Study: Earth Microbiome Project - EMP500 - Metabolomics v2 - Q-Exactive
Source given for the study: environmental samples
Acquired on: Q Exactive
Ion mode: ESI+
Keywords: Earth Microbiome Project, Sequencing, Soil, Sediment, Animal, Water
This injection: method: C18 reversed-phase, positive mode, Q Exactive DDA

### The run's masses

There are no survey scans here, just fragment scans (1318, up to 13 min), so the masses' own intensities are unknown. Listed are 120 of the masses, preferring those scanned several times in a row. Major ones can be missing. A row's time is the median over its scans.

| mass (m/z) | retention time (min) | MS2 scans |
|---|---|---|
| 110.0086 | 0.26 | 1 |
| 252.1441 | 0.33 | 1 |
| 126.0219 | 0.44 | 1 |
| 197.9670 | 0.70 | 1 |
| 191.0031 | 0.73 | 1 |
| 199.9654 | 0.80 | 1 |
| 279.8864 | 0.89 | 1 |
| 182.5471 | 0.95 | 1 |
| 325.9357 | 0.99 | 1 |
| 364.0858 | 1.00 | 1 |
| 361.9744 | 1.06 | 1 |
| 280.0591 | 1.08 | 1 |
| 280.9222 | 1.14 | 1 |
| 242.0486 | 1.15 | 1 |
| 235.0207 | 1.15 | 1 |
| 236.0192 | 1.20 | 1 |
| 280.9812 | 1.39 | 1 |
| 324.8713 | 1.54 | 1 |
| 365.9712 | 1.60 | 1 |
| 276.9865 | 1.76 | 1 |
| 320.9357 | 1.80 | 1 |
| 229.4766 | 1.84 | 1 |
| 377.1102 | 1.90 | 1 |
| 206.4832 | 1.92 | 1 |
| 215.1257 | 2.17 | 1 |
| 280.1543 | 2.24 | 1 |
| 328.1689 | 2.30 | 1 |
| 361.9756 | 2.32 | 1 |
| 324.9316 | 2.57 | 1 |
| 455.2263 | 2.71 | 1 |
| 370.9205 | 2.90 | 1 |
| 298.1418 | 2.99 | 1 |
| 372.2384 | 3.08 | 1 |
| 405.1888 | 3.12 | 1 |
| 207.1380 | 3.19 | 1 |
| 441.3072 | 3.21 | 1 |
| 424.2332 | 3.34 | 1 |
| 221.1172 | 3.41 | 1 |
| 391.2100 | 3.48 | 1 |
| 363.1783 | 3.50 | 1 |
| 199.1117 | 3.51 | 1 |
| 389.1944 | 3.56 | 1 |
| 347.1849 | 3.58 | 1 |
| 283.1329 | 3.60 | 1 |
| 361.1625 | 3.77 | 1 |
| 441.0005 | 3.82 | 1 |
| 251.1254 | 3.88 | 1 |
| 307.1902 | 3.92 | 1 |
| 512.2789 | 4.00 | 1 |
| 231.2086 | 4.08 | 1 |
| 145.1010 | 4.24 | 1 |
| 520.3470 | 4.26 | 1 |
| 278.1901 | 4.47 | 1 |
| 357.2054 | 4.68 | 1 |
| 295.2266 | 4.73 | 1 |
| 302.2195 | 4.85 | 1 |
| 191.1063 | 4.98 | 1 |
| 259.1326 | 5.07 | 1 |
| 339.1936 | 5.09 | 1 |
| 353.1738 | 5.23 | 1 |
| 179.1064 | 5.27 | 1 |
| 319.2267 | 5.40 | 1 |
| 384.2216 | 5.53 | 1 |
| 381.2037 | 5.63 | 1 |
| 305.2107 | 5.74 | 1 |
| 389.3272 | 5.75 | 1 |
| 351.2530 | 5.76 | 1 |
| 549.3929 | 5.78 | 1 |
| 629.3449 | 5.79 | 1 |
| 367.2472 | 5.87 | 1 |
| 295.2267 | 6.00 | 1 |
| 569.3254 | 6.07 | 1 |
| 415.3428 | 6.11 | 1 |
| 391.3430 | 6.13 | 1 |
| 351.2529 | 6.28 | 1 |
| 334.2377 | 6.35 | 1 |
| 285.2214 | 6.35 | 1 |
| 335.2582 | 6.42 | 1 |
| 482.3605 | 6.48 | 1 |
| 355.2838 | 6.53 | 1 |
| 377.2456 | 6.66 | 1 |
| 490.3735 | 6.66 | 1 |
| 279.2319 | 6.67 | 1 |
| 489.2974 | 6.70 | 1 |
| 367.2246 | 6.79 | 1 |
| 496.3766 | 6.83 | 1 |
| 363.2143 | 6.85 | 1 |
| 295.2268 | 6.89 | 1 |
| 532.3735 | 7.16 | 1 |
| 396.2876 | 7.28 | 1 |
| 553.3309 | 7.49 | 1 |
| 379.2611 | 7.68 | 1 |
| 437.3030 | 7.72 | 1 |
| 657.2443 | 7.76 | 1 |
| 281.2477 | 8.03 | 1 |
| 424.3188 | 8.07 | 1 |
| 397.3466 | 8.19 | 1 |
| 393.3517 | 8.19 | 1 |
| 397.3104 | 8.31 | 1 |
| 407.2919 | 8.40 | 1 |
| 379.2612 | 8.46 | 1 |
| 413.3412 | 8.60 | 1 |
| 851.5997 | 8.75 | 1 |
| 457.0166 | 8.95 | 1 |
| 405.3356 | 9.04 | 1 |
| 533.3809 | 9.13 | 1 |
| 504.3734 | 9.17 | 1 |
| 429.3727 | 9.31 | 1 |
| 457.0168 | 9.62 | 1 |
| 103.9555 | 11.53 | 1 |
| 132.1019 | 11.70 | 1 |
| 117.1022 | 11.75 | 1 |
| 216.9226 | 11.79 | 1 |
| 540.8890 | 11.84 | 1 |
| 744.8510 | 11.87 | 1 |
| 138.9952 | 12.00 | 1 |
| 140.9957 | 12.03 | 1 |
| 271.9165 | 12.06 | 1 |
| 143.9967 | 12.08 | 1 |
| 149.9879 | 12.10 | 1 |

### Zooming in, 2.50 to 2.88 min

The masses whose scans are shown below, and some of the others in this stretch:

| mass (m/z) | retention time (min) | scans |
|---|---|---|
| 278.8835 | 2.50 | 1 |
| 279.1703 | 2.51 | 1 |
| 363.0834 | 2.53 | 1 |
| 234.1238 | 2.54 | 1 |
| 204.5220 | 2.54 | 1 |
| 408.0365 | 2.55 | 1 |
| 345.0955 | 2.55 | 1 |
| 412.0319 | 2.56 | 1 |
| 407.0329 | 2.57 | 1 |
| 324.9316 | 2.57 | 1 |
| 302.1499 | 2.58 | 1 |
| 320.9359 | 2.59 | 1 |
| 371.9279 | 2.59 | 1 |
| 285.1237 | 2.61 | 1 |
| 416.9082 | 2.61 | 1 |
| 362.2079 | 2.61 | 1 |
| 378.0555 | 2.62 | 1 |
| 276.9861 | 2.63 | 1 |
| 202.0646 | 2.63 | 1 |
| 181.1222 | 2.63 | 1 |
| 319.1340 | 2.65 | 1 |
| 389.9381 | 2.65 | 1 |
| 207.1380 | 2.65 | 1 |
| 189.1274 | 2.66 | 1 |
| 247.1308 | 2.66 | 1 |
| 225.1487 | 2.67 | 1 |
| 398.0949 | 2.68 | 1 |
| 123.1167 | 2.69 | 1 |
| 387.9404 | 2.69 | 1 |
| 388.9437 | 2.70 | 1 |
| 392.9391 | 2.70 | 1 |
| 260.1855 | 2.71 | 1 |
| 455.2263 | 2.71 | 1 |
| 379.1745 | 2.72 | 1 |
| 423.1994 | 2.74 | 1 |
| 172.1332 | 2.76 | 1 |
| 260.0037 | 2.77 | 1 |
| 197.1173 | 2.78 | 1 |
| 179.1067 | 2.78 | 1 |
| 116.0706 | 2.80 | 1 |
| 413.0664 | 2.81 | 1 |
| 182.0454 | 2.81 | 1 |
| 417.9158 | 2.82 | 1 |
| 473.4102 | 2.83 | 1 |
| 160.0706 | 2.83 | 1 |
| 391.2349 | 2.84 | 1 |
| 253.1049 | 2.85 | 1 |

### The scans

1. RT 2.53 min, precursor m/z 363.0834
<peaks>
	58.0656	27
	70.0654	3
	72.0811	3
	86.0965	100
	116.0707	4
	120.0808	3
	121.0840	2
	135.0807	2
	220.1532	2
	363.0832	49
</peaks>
Tentative formulas, best first: C17H19N2O3S2+, score 0.57; C16H15N2O8+, score 0.10. The first would be C17H18N2O3S2 as [M+H]+. Under C17H19N2O3S2+: peaks explained: 86.0965 C5H12N+, 58.0656 C3H8N+. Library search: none.

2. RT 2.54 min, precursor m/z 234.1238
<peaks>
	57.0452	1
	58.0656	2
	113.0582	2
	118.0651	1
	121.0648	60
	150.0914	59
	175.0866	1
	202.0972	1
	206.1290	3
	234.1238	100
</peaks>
Likely formula C12H15N3O2 ([M+H]+, ion C12H16N3O2+). Estimated probability 0.96.
Peak assignments: 234.1238 precursor; 206.1290 C11H16N3O+ loss of CO; 150.0914 C9H12NO+ loss of C3H4N2O; 121.0648 C8H9O+

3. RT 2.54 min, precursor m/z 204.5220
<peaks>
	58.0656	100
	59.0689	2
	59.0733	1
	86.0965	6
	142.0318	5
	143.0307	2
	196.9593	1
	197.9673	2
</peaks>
Formula: undetermined. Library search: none.

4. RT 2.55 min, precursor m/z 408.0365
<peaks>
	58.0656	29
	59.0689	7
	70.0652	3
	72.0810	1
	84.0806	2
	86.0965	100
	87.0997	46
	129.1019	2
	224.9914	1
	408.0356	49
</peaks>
Likely formula C15H24Br2N2O ([M+H]+, ion C15H25Br2N2O+). What was isolated is the M+1 isotope of that ion. Estimated probability 0.73.

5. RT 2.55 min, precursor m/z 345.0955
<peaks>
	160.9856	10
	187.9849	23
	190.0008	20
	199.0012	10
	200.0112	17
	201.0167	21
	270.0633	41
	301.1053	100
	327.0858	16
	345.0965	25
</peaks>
Mass differences fit H2O to 327.0858, CO2 to 301.1053, C2H5NO2 to 270.0633. Formula: undetermined. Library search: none.

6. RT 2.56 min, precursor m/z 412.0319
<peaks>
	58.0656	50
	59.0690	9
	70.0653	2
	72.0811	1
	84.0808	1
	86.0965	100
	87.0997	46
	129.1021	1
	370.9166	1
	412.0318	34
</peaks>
Small ions: 86.0965 C5H12N+, 58.0656 C3H8N+. Often a marker: 86.0965 (leucine or isoleucine immonium); isomers are possible. Formula: undetermined. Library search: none.

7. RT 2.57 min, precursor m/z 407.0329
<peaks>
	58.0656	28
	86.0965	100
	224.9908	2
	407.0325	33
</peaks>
Likely formula C15H24Br2N2O ([M+H]+, ion C15H25Br2N2O+). Estimated probability 0.80. Likely class: Benzene and substituted derivatives.
Peak assignments: 407.0325 precursor; 86.0965 C5H12N+; 58.0656 C3H8N+
Chance of each structure for C15H24Br2N2O [M+H]+: Aplysamine-1, CN(C)CCCOc1c(Br)cc(CCN(C)C)cc1Br, p=46%; CNCCCc1cc(Br)c(OCCCN(C)C)c(Br)c1 (in silico), p=3%; other, p=51%

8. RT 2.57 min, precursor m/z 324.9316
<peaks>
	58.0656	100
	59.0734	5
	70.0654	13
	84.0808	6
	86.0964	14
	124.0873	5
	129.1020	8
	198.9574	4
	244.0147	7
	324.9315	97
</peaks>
Small ions: 86.0964 C5H12N+, 84.0808 C5H10N+, 70.0654 C4H8N+, 58.0656 C3H8N+. Formula: undetermined. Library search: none.

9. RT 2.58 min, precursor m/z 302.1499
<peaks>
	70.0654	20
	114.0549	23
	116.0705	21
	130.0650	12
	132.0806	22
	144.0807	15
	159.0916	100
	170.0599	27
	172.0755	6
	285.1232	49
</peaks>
Level 3: C16H19N3O3 | [M+H]+ | trp-pro or isomer | NC(Cc1c[nH]c2ccccc12)C(=O)N1CCCC1C(=O)O.
Peak assignments: 285.1232 C16H17N2O3+ loss of NH3; 170.0599 C11H8NO+; 159.0916 C10H11N2+; 144.0807 C10H10N+; 132.0806 C9H10N+

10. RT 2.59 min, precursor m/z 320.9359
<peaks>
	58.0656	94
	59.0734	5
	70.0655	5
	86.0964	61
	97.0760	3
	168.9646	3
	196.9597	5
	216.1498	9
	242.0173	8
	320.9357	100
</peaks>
Small ions: 86.0964 C5H12N+, 70.0655 C4H8N+, 58.0656 C3H8N+. Often a marker: 86.0964 (leucine or isoleucine immonium); isomers are possible. Formula: undetermined. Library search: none.

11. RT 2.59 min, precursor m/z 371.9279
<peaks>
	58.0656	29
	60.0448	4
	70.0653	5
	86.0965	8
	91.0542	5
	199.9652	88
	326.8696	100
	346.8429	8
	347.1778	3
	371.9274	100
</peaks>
Mass differences fit C2H7N to 326.8696. Small ions: 86.0965 C5H12N+, 58.0656 C3H8N+. Formula: undetermined. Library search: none.

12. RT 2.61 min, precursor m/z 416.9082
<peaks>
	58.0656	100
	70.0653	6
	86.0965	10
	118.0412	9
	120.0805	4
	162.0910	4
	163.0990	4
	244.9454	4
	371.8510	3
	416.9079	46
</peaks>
Small ions: 86.0965 C5H12N+, 70.0653 C4H8N+, 58.0656 C3H8N+. Formula: undetermined. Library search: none.

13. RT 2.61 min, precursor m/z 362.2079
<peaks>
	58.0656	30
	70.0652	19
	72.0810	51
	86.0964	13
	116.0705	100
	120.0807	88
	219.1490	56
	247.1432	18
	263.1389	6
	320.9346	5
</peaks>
Tentatively Val-Phe-Pro, CC(C)C(N)C(=O)NC(Cc1ccccc1)C(=O)N1CCCC1C(=O)O or a related isomer (C19H27N3O4, [M+H]+). Estimated probability 0.51. Likely class: Carboxylic acids and derivatives.
Peak assignments: 263.1389 C14H19N2O3+ loss of C5H9NO; 247.1432 C14H19N2O2+; 219.1490 C13H19N2O+; 120.0807 C8H10N+; 116.0705 C5H10NO2+; 86.0964 C5H12N+; 72.0810 C4H10N+; 70.0652 C4H8N+; 58.0656 C3H8N+
Chance of each structure for C19H27N3O4 [M+H]+: Val-Phe-Pro, CC(C)C(N)C(=O)NC(Cc1ccccc1)C(=O)N1CCCC1C(=O)O, p=43%; other, p=57%

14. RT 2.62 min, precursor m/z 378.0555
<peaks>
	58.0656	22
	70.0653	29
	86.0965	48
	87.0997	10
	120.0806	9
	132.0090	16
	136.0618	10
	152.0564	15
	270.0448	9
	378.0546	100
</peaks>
Small ions: 136.0618 C5H6N5+, 120.0806 C8H10N+, 86.0965 C5H12N+, 70.0653 C4H8N+, 58.0656 C3H8N+. Often a marker: 136.0618 (protonated adenine), 120.0806 (phenylalanine immonium), 86.0965 (leucine or isoleucine immonium); isomers are possible. Formula: undetermined. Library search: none.

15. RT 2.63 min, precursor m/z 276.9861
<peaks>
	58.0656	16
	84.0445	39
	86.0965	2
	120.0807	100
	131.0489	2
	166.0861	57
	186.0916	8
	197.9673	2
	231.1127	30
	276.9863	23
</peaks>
Small ions: 58.0656 C3H8N+. Formula: undetermined. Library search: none.

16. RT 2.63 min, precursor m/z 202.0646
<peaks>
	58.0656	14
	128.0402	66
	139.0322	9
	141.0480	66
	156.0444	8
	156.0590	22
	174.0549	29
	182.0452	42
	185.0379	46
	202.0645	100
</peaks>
[M+H]+ of C7H11N3O2S; best candidate, uncertain: Ovothiol A, Cn1cnc(S)c1CC(N)C(=O)O. Estimated probability 0.51.
Peak assignments: 202.0645 precursor; 185.0379 C7H9N2O2S+ loss of NH3; 156.0590 C6H10N3S+ loss of CH2O2; 141.0480 C6H9N2S+ loss of CH3NO2; 139.0322 C6H7N2S+ loss of CH5NO2; 58.0656 C3H8N+
Chance of each structure for C7H11N3O2S [M+H]+: Ovothiol A, Cn1cnc(S)c1CC(N)C(=O)O, p=51%; Cn1cnc(CC(N)C(=O)O)c1S, p=9%; Cn1c(CC(N)C(=O)O)c[nH]c1=S, p=5%; other, p=35%

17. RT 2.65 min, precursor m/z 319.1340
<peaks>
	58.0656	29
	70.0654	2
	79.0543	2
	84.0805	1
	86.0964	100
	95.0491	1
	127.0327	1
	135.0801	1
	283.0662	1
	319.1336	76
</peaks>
Small ions: 86.0964 C5H12N+, 58.0656 C3H8N+. Often a marker: 86.0964 (leucine or isoleucine immonium); isomers are possible. Formula: undetermined. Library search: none.

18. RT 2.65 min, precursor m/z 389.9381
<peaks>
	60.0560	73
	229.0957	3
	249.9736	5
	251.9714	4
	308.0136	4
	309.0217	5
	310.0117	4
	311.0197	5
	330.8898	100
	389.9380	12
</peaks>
Ion formula probably C11H12Br2N5O+. What was isolated is the M+2 isotope of that ion.

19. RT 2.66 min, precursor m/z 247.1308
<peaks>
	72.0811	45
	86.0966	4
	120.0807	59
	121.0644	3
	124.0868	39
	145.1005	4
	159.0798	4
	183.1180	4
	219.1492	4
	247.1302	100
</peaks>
Small ions: 124.0868 C6H10N3+, 121.0644 C8H9O+, 86.0966 C5H12N+, 72.0811 C4H10N+. Formula: undetermined. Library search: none.

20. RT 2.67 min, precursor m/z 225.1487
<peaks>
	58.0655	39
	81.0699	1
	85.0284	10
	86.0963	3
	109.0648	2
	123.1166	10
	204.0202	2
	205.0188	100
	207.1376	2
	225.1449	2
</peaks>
Ion formula C13H21O3+; adduct and structure open. A better scan would help confirm this. Some main peaks are unassigned, so the spectrum may be mixed.

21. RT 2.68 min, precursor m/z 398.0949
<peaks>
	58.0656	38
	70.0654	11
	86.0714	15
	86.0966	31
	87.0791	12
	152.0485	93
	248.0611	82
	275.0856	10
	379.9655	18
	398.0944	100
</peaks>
Small ions: 86.0966 C5H12N+, 86.0714 C3H8N3+, 70.0654 C4H8N+, 58.0656 C3H8N+. Often a marker: 86.0966 (leucine or isoleucine immonium); isomers are possible. Tentative formulas, best first: C15H20N5O4S2+, score 0.20. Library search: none.

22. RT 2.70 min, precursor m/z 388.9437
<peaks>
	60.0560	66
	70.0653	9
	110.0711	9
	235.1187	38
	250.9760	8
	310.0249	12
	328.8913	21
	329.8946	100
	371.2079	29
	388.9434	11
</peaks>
Ion formula C11H12Br2N5O+; adduct and structure open. What was isolated is the M+1 isotope of that ion.

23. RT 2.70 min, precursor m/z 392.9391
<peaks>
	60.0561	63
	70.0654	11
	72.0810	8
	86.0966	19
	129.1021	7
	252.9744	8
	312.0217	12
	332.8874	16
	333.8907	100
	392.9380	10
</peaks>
Small ions: 129.1021 C6H13N2O+, 86.0966 C5H12N+, 72.0810 C4H10N+, 70.0654 C4H8N+. Often a marker: 86.0966 (leucine or isoleucine immonium); isomers are possible. Formula: undetermined. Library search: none.

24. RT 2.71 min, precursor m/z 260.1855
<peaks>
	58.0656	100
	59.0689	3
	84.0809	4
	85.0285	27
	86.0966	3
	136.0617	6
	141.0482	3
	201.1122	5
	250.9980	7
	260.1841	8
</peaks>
Ion formula probably C13H26NO4+. Estimated probability 0.83.
Peak assignments: 260.1841 precursor; 201.1122 C10H17O4+ loss of C3H9N; 85.0285 C4H5O2+; 84.0809 C5H10N+; 58.0656 C3H8N+

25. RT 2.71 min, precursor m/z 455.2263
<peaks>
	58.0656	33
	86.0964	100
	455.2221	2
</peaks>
Likely formula C22H32N4O5 ([M+Na]+, ion C22H32N4NaO5+). This ion alone may not settle the call. Estimated probability 0.88.
Peak assignments: 455.2221 precursor; 86.0964 C5H12N+; 58.0656 C3H8N+

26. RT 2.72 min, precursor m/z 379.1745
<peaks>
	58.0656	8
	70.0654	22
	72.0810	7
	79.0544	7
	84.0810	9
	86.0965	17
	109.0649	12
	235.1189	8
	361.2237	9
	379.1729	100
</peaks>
Small ions: 109.0649 C7H9O+, 86.0965 C5H12N+, 84.0810 C5H10N+, 79.0544 C6H7+, 72.0810 C4H10N+, 70.0654 C4H8N+, 58.0656 C3H8N+. Often a marker: 86.0965 (leucine or isoleucine immonium), 84.0810 (lysine or pipecolate immonium), 70.0654 (proline immonium); isomers are possible. Formula: undetermined. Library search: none.

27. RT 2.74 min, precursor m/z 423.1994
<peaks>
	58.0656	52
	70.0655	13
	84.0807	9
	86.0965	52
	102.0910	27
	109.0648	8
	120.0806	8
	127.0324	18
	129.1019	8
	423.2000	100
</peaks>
Small ions: 129.1019 C6H13N2O+, 120.0806 C8H10N+, 109.0648 C7H9O+, 102.0910 C5H12NO+, 86.0965 C5H12N+, 84.0807 C5H10N+, 70.0655 C4H8N+, 58.0656 C3H8N+. Often a marker: 120.0806 (phenylalanine immonium), 86.0965 (leucine or isoleucine immonium), 84.0807 (lysine or pipecolate immonium); isomers are possible. Formula: undetermined. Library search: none.

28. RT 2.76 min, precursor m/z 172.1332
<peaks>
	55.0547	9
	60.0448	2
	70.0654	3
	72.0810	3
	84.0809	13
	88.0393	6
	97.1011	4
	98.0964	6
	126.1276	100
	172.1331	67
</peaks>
Likely formula C9H17NO2 ([M+H]+, ion C9H18NO2+). Estimated probability 0.92.
Peak assignments: 172.1331 precursor; 126.1276 C8H16N+ loss of CH2O2; 98.0964 C6H12N+ loss of C3H6O2; 97.1011 C7H13+ loss of C2H5NO2; 88.0393 C3H6NO2+ loss of C6H12; 84.0809 C5H10N+ loss of C4H8O2; 55.0547 C4H7+
Chance of each structure for C9H17NO2 [M+H]+: 2-(cyclopropylamino)-4-methylpentanoic acid, CC(C)CC(NC1CC1)C(=O)O, p=7%; 4-methyl-2-(prop-2-enylamino)pentanoic acid, C=CCNC(CC(C)C)C(=O)O, p=7%; 3-methyl-2-(prop-2-enylamino)pentanoic acid, C=CCNC(C(=O)O)C(C)CC, p=6%; 2-(cyclopropylamino)-3-methylpentanoic acid, CCC(C)C(NC1CC1)C(=O)O, p=5%; other, p=75%

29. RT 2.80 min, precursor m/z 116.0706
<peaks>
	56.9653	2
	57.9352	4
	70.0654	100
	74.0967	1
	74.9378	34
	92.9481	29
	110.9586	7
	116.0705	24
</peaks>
Proline, O=C(O)C1CCCN1; C5H9NO2, [M+H]+. No standard was run. Estimated probability 0.97.
Peak assignments: 116.0705 precursor; 70.0654 C4H8N+ pyrrolinium (proline/pyrrolidine immonium)
Chance of each structure for C5H9NO2 [M+H]+: Proline, O=C(O)C1CCCN1, p=97%; other, p=3%

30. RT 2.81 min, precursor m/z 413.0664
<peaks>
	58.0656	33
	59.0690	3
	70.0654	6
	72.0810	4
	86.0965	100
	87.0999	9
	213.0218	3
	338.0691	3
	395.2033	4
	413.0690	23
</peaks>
Small ions: 86.0965 C5H12N+, 70.0654 C4H8N+, 58.0656 C3H8N+. Often a marker: 86.0965 (leucine or isoleucine immonium); isomers are possible. Tentative formulas, best first: C18H19Cl2N2O5+, score 0.13. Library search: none.

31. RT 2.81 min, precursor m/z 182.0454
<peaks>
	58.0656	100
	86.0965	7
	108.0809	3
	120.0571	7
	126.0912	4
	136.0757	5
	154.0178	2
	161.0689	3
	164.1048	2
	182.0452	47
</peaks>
Tentative formulas, best first: C8H8NO4+, score 0.64. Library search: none.

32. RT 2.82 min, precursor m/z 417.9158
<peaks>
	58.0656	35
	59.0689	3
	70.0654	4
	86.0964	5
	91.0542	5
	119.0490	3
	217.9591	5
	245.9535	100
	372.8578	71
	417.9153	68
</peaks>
Reads as inorganic or metal-containing ion. Estimated probability 0.80.

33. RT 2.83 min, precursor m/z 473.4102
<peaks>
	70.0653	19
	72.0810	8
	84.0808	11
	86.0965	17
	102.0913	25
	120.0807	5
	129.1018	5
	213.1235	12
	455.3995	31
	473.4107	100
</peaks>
Ion formula probably C30H53N2O2+. Estimated probability 0.71.
Peak assignments: 473.4107 precursor; 455.3995 C30H51N2O+ loss of H2O; 129.1018 C6H13N2O+; 120.0807 C8H10N+; 102.0913 C5H12NO+; 86.0965 C5H12N+; 84.0808 C5H10N+; 72.0810 C4H10N+; 70.0653 C4H8N+

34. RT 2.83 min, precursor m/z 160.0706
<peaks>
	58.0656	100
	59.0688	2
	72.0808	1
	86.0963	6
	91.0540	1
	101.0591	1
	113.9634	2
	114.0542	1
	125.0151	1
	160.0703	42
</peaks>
Small ions: 58.0656 C3H8N+. Formula: undetermined. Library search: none.

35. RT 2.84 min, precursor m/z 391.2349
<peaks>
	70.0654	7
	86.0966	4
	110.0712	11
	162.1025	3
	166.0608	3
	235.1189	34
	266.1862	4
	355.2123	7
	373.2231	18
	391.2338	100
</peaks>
Mass differences fit H2O to 373.2231. Tentative formulas, best first: C20H31N4O4+, score 0.69. The first would be C20H30N4O4 as [M+H]+. Under C20H31N4O4+: fragment formulas: 373.2231 C20H29N4O3+, 355.2123 C20H27N4O2+, 266.1862 C14H24N3O2+, 235.1189 C11H15N4O2+, 166.0608 C7H8N3O2+, 162.1025 C9H12N3+, 110.0712 C5H8N3+, 86.0966 C5H12N+, 70.0654 C4H8N+. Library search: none.

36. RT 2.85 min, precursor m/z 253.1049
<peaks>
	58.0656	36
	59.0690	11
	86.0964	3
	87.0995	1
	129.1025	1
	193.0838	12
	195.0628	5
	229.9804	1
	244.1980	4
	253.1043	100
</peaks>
Ion formula probably C11H18NaO5+. This ion alone may not settle the call.

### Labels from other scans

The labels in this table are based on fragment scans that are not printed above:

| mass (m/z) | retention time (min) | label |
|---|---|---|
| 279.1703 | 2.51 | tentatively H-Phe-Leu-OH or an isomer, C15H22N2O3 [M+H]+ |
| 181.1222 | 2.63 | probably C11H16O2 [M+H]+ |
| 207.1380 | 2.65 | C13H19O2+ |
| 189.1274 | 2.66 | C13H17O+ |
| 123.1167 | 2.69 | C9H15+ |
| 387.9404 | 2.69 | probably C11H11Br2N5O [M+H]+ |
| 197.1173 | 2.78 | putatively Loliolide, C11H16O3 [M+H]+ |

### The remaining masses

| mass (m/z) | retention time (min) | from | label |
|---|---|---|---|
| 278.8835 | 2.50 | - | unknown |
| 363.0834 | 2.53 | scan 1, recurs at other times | unknown (perhaps background, or a peak's tail) |
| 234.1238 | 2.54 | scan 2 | probably C12H15N3O2 [M+H]+ |
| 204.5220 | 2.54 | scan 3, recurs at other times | unknown (perhaps background, or a peak's tail) |
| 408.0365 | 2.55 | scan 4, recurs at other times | perhaps an isotope peak of C15H25Br2N2O+ (perhaps background, or a peak's tail) |
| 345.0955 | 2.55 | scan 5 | unknown |
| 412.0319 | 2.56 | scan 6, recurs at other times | unknown (perhaps background, or a peak's tail) |
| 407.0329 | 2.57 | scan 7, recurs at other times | probably C15H24Br2N2O [M+H]+ (perhaps background, or a peak's tail) |
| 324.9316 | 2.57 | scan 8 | unknown |
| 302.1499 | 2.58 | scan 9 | tentatively trp-pro or an isomer, C16H19N3O3 [M+H]+ |
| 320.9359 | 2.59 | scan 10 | unknown |
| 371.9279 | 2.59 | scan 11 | unknown |
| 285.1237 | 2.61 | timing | probably [M+H-NH3]+ of the molecule that gives 302.1499 (tentatively trp-pro or an isomer) |
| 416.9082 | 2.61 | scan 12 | unknown |
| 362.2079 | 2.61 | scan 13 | tentatively Val-Phe-Pro or an isomer, C19H27N3O4 [M+H]+ |
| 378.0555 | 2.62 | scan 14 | unknown |
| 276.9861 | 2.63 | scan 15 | unknown |
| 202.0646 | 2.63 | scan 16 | tentatively Ovothiol A, C7H11N3O2S [M+H]+ |
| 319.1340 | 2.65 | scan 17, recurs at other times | unknown (perhaps background, or a peak's tail) |
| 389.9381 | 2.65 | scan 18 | perhaps an isotope peak of C11H12Br2N5O+ |
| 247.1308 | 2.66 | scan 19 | unknown |
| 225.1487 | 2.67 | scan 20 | probably C13H21O3+ (the spectrum may be mixed) |
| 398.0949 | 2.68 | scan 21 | unknown |
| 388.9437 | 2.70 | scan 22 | perhaps an isotope peak of C11H12Br2N5O+ |
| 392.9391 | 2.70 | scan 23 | unknown |
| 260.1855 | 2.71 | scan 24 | tentatively C13H26NO4+ |
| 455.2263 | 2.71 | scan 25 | probably C22H32N4O5 [M+Na]+ |
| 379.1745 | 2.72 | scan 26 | unknown |
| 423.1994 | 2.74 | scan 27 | unknown |
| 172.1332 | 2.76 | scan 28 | probably C9H17NO2 [M+H]+ |
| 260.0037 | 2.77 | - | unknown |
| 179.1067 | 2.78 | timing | probably [M+H-H2O]+ of the molecule that gives 197.1173 (putatively Loliolide) |
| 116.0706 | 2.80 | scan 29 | Proline, C5H9NO2 [M+H]+ |
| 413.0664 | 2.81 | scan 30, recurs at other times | unknown (perhaps background, or a peak's tail) |
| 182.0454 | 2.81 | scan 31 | unknown |
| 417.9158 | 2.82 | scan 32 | probably an inorganic or metal-containing ion |
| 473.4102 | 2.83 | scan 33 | tentatively C30H53N2O2+ |
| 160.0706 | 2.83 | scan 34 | unknown |
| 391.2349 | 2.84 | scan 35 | unknown |
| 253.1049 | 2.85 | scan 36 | tentatively C11H18NaO5+ |

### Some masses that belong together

- At 2.58 min, 2 masses probably come from one molecule, tentatively trp-pro or an isomer (C16H19N3O3): 302.1499 [M+H]+ and 285.1237 [M+H-NH3]+.
- At 2.78 min, 2 masses probably come from one molecule, putatively Loliolide (C11H16O3): 197.1173 [M+H]+ and 179.1067 [M+H-H2O]+.